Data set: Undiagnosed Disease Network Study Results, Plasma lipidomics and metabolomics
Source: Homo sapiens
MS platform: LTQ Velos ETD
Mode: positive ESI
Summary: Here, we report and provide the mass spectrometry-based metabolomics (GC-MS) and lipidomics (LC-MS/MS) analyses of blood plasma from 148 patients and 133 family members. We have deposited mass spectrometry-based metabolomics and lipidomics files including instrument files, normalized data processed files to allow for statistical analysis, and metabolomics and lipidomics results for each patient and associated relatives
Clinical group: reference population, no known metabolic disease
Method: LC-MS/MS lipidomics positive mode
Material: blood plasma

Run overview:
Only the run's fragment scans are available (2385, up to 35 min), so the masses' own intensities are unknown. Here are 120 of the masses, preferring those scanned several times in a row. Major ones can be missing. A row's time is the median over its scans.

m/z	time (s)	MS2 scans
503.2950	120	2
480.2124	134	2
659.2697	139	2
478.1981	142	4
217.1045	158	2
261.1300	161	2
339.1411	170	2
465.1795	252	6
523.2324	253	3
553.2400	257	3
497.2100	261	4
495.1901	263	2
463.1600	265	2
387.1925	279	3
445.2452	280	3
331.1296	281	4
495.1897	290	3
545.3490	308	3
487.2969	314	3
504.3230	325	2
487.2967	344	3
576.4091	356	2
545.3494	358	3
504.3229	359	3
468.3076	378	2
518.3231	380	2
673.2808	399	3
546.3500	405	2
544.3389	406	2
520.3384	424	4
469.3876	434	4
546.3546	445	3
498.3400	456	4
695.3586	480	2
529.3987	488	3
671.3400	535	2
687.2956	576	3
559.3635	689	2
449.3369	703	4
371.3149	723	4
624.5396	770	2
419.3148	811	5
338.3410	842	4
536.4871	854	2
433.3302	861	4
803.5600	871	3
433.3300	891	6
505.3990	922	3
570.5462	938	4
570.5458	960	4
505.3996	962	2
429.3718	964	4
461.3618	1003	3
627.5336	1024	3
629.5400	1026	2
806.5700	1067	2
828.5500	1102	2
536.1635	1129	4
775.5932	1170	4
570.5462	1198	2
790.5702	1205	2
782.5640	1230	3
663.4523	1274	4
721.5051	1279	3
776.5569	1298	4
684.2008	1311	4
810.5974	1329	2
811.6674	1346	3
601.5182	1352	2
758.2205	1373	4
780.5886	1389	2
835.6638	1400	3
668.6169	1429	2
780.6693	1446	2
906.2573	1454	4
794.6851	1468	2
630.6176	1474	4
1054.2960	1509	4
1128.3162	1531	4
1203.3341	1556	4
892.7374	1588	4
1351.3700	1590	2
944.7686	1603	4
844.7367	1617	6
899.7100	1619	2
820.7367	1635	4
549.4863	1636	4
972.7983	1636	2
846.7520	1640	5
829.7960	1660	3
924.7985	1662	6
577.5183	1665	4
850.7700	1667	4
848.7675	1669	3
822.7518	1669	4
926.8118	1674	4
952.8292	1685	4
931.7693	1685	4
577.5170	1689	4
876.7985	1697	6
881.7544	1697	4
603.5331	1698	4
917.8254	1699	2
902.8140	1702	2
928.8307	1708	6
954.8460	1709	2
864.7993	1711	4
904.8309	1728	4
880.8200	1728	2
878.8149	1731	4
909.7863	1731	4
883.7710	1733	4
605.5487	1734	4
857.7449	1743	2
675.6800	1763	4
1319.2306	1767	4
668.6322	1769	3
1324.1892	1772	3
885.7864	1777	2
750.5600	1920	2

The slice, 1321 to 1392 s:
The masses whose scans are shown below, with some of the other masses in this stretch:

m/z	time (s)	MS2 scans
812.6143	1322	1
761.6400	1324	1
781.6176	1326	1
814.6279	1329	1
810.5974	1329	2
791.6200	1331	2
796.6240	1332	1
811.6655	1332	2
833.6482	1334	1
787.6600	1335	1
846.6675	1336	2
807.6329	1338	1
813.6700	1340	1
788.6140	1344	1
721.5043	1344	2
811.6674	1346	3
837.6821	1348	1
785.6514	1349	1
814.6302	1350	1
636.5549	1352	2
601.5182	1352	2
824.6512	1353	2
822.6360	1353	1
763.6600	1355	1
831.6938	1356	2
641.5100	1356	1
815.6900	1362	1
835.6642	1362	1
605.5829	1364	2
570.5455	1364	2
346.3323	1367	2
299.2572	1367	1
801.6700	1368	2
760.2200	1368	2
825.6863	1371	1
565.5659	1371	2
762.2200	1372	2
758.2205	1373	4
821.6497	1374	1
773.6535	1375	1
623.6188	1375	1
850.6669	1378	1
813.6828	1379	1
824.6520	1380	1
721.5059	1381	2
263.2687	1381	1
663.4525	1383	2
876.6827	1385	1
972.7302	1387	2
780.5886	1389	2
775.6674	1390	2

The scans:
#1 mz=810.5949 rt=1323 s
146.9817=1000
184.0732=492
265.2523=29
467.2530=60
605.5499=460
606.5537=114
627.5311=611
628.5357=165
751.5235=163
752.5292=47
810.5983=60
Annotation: Best ion formula, uncertain: C44H86NNaO8P+. This scan alone may not settle the call.
Assigned peaks: 810.5983 = C44H86NNaO8P+ (precursor); 751.5235 = C41H77NaO8P+ (loss of C3H9N); 467.2530 = C23H41NaO6P+; 146.9817 = C2H5NaO4P+

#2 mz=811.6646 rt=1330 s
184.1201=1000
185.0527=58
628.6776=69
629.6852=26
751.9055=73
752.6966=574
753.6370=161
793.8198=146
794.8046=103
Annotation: A weak lead: SM 42:3;O2, C47H91N2O6P, [M+H]+. This scan alone may not settle the call.
Assigned peaks: 628.6776 = C44H86N+ (loss of C3H6NO6P)

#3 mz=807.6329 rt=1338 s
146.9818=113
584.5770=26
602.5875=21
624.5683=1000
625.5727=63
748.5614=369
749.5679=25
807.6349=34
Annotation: A weak lead: SM 40:2;O2, C45H89N2O6P, [M+Na]+.
Assigned peaks: 807.6349 = C45H89N2NaO6P+ (precursor); 748.5614 = C42H80NNaO6P+ (loss of C3H9N); 146.9818 = C2H5NaO4P+

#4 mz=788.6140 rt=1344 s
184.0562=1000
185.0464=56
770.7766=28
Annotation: Best ion formula, uncertain: C44H87NO8P+. This scan alone may not settle the call.

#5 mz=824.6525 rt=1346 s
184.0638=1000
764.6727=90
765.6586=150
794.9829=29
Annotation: Best ion formula, uncertain: C48H91NO7P+. This scan alone may not settle the call.

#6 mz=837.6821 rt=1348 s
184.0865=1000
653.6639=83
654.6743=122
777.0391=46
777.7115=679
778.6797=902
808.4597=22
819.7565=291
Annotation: C49H94N2O6P+; most likely C49H93N2O6P as [M+H]+. No structure assigned. This scan alone may not settle the call.
Assigned peaks: 778.6797 = C48H93NO4P+ (loss of CHNO2); 654.6743 = C42H88NO3+ (loss of C7H6NO3P)

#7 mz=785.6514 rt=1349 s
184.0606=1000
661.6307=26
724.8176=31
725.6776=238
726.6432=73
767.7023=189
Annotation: Best ion formula, uncertain: C45H90N2O6P+. This scan alone may not settle the call.

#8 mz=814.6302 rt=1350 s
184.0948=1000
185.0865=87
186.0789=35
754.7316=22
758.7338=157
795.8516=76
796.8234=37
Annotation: Best ion formula, uncertain: C46H89NO8P+. This scan alone may not settle the call.

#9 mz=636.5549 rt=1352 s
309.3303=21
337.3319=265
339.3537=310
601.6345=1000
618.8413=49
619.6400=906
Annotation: Likely inorganic or metal-containing ion. This scan alone may not settle the call.

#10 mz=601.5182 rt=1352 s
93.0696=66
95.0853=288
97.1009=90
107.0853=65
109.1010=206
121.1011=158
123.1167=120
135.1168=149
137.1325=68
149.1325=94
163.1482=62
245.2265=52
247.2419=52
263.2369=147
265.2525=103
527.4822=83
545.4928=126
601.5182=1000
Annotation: Best ion formula, uncertain: C39H69O4+.
Assigned peaks: 601.5182 = C39H69O4+ (precursor); 545.4928 = C36H65O3+ (loss of C3H4O); 527.4822 = C36H63O2+ (loss of C3H6O2); 265.2525 = C18H33O+; 263.2369 = C18H31O+; 247.2419 = C18H31+; 245.2265 = C18H29+; 163.1482 = C12H19+; 149.1325 = C11H17+; 137.1325 = C10H17+; 135.1168 = C10H15+; 123.1167 = C9H15+; 121.1011 = C9H13+; 109.1010 = C8H13+; 107.0853 = C8H11+; 97.1009 = C7H13+; 95.0853 = C7H11+; 93.0696 = C7H9+

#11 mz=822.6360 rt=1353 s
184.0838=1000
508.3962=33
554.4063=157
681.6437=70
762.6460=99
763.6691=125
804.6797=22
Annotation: Best ion formula, uncertain: C48H89NO7P+. This scan alone may not settle the call. Some main peaks are unassigned, so the spectrum may be mixed.

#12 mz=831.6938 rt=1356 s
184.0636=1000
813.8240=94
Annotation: Best ion formula, uncertain: C47H96N2O7P+. This scan alone may not settle the call.

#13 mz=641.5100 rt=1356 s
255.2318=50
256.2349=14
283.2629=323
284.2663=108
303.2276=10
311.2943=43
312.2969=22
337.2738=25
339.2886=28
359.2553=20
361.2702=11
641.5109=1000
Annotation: C39H70NaO5+; most likely C39H70O5 as [M+Na]+. No structure assigned.
Assigned peaks: 641.5109 = C39H70NaO5+ (precursor); 359.2553 = C21H36NaO3+; 339.2886 = C21H39O3+; 337.2738 = C21H37O3+; 311.2943 = C20H39O2+; 283.2629 = C18H35O2+; 255.2318 = C16H31O2+

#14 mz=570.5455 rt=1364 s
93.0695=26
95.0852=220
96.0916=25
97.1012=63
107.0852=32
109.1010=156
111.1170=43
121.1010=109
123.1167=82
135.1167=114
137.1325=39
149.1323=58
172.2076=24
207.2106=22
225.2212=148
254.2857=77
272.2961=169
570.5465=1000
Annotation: Best ion formula, uncertain: C35H72NO4+. This scan alone may not settle the call.
Assigned peaks: 570.5465 = C35H72NO4+ (precursor); 225.2212 = C15H29O+; 207.2106 = C15H27+; 149.1323 = C11H17+; 137.1325 = C10H17+; 135.1167 = C10H15+; 123.1167 = C9H15+; 121.1010 = C9H13+; 111.1170 = C8H15+; 109.1010 = C8H13+; 107.0852 = C8H11+; 97.1012 = C7H13+; 95.0852 = C7H11+; 93.0695 = C7H9+

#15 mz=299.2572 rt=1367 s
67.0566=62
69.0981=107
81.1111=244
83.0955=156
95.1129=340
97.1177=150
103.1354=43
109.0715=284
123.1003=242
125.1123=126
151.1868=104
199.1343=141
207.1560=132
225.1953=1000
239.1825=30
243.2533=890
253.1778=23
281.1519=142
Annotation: Best ion formula, uncertain: C18H35O3+. This scan alone may not settle the call. Some main peaks are unassigned, so the spectrum may be mixed.

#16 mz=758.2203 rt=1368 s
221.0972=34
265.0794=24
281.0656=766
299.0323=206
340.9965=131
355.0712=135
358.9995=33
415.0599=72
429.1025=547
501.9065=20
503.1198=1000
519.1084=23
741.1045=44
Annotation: Likely siloxane background ion. This scan alone may not settle the call.

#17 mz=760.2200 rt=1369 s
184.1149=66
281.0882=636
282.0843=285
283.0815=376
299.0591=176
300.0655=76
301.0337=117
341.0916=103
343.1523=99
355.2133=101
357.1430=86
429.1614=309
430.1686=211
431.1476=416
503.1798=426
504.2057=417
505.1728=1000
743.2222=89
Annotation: Likely siloxane background ion. This scan alone may not settle the call.

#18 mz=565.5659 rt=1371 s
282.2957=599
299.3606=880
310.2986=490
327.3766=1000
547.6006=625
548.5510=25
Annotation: Best ion formula, uncertain: C36H73N2O2+. This scan alone may not settle the call. Some main peaks are unassigned, so the spectrum may be mixed.

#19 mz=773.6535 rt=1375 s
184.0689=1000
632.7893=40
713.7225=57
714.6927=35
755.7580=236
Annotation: Ion formula C44H90N2O6P+; adduct and structure open. This scan alone may not settle the call.

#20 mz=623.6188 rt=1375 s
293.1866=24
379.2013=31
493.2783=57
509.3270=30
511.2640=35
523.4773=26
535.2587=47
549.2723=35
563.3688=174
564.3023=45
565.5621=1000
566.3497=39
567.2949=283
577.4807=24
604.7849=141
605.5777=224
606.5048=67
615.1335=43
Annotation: Likely inorganic or metal-containing ion. This scan alone may not settle the call.

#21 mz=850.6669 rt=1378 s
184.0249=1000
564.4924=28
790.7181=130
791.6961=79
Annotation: Best ion formula, uncertain: C50H93NO7P+. This scan alone may not settle the call.

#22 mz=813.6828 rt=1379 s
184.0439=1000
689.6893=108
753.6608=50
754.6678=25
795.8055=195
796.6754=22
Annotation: Probably SM 42:2;O2, C47H93N2O6P, as [M+H]+. This scan alone may not settle the call.
Assigned peaks: 753.6608 = C45H90N2O4P+ (loss of C2H4O2); 689.6893 = C45H89N2O2+ (loss of C2H5O4P)

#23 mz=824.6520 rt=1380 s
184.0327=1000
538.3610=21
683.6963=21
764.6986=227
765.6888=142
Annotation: Best ion formula, uncertain: C48H91NO7P+. This scan alone may not settle the call.

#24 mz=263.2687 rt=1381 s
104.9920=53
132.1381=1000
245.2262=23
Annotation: Best ion formula, uncertain: C14H35N2O2+.
Assigned peaks: 132.1381 = C7H18NO+ (loss of C7H17NO)

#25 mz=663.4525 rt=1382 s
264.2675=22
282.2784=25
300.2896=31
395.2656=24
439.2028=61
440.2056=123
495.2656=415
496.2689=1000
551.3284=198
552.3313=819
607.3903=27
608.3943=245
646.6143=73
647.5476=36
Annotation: [M+H]+ of C42H63O4P, probably Tris(2,4-di-tert-butylphenyl)phosphate, CC(C)(C)c1ccc(OP(=O)(Oc2ccc(C(C)(C)C)cc2C(C)(C)C)Oc2ccc(C(C)(C)C)cc2C(C)(C)C)c(C(C)(C)C)c1.

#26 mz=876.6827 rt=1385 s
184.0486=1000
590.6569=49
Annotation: Best ion formula, uncertain: C52H95NO7P+. This scan alone may not settle the call.
Assigned peaks: 590.6569 = C41H84N+

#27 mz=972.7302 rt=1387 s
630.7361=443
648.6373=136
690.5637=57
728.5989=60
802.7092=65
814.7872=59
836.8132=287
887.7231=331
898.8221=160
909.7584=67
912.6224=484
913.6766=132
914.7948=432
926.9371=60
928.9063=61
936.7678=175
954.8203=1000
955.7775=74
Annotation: Best ion formula, uncertain: C54H102NO13+. This scan alone may not settle the call.

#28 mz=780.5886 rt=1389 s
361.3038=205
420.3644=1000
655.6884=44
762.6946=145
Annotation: Best ion formula, uncertain: C45H83NO7P+. This scan alone may not settle the call.

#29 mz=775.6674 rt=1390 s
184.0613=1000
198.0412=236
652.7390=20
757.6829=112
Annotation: A weak lead: SM 39:0;O2, C44H92N2O6P, [M]+.

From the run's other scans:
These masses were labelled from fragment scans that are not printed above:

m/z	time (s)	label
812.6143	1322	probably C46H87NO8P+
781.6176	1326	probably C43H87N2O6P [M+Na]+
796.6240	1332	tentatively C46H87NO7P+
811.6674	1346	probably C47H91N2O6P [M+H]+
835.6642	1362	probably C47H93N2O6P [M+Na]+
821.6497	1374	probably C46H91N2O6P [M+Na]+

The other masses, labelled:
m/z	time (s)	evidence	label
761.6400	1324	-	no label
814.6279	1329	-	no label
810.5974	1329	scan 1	tentatively C44H86NNaO8P+
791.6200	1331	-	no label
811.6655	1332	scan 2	tentatively SM 42:3;O2, C47H91N2O6P [M+H]+
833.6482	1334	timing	probably [M+Na]+ of the molecule that gives 811.6655 (tentatively SM 42:3;O2)
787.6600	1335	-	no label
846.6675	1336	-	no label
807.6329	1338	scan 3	tentatively SM 40:2;O2, C45H89N2O6P [M+Na]+
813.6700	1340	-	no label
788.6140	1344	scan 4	tentatively C44H87NO8P+
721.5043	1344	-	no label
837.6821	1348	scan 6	probably C49H93N2O6P [M+H]+
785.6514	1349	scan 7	tentatively C45H90N2O6P+
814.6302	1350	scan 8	tentatively C46H89NO8P+
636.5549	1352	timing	probably [M+NH4]+ of the molecule that gives 641.5100 (C39H70O5)
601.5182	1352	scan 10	tentatively C39H69O4+
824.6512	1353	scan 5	tentatively C48H91NO7P+
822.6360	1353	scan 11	tentatively C48H89NO7P+ (the spectrum may be mixed)
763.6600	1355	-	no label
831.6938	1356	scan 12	tentatively C47H96N2O7P+
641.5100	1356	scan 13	probably C39H70O5 [M+Na]+
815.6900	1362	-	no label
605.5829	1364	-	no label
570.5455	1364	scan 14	tentatively C35H72NO4+
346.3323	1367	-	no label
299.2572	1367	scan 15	tentatively C18H35O3+ (the spectrum may be mixed)
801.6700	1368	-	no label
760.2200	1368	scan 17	probably a siloxane background ion
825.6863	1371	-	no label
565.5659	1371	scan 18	tentatively C36H73N2O2+ (the spectrum may be mixed)
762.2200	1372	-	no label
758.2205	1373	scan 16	probably a siloxane background ion
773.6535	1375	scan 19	probably C44H90N2O6P+
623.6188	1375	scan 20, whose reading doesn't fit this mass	no label
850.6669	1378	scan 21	tentatively C50H93NO7P+
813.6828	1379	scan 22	likely SM 42:2;O2, C47H93N2O6P [M+H]+
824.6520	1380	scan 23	tentatively C48H91NO7P+
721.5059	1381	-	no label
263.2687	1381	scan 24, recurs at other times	tentatively C14H35N2O2+ (perhaps background, or a peak's tail)
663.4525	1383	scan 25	likely Tris(2,4-di-tert-butylphenyl)phosphate, C42H63O4P [M+H]+, usually a lab contaminant
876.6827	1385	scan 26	tentatively C52H95NO7P+
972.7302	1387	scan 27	tentatively C54H102NO13+
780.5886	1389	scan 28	tentatively C45H83NO7P+
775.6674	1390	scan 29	tentatively SM 39:0;O2, C44H92N2O6P [M]+

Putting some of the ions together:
- At 1332 s, 2 masses probably come from one molecule, tentatively SM 42:3;O2 (C47H91N2O6P): 811.6655 [M+H]+ and 833.6482 [M+Na]+.
- At 1356 s, 2 masses probably come from one molecule, C39H70O5: 641.5100 [M+Na]+ and 636.5549 [M+NH4]+.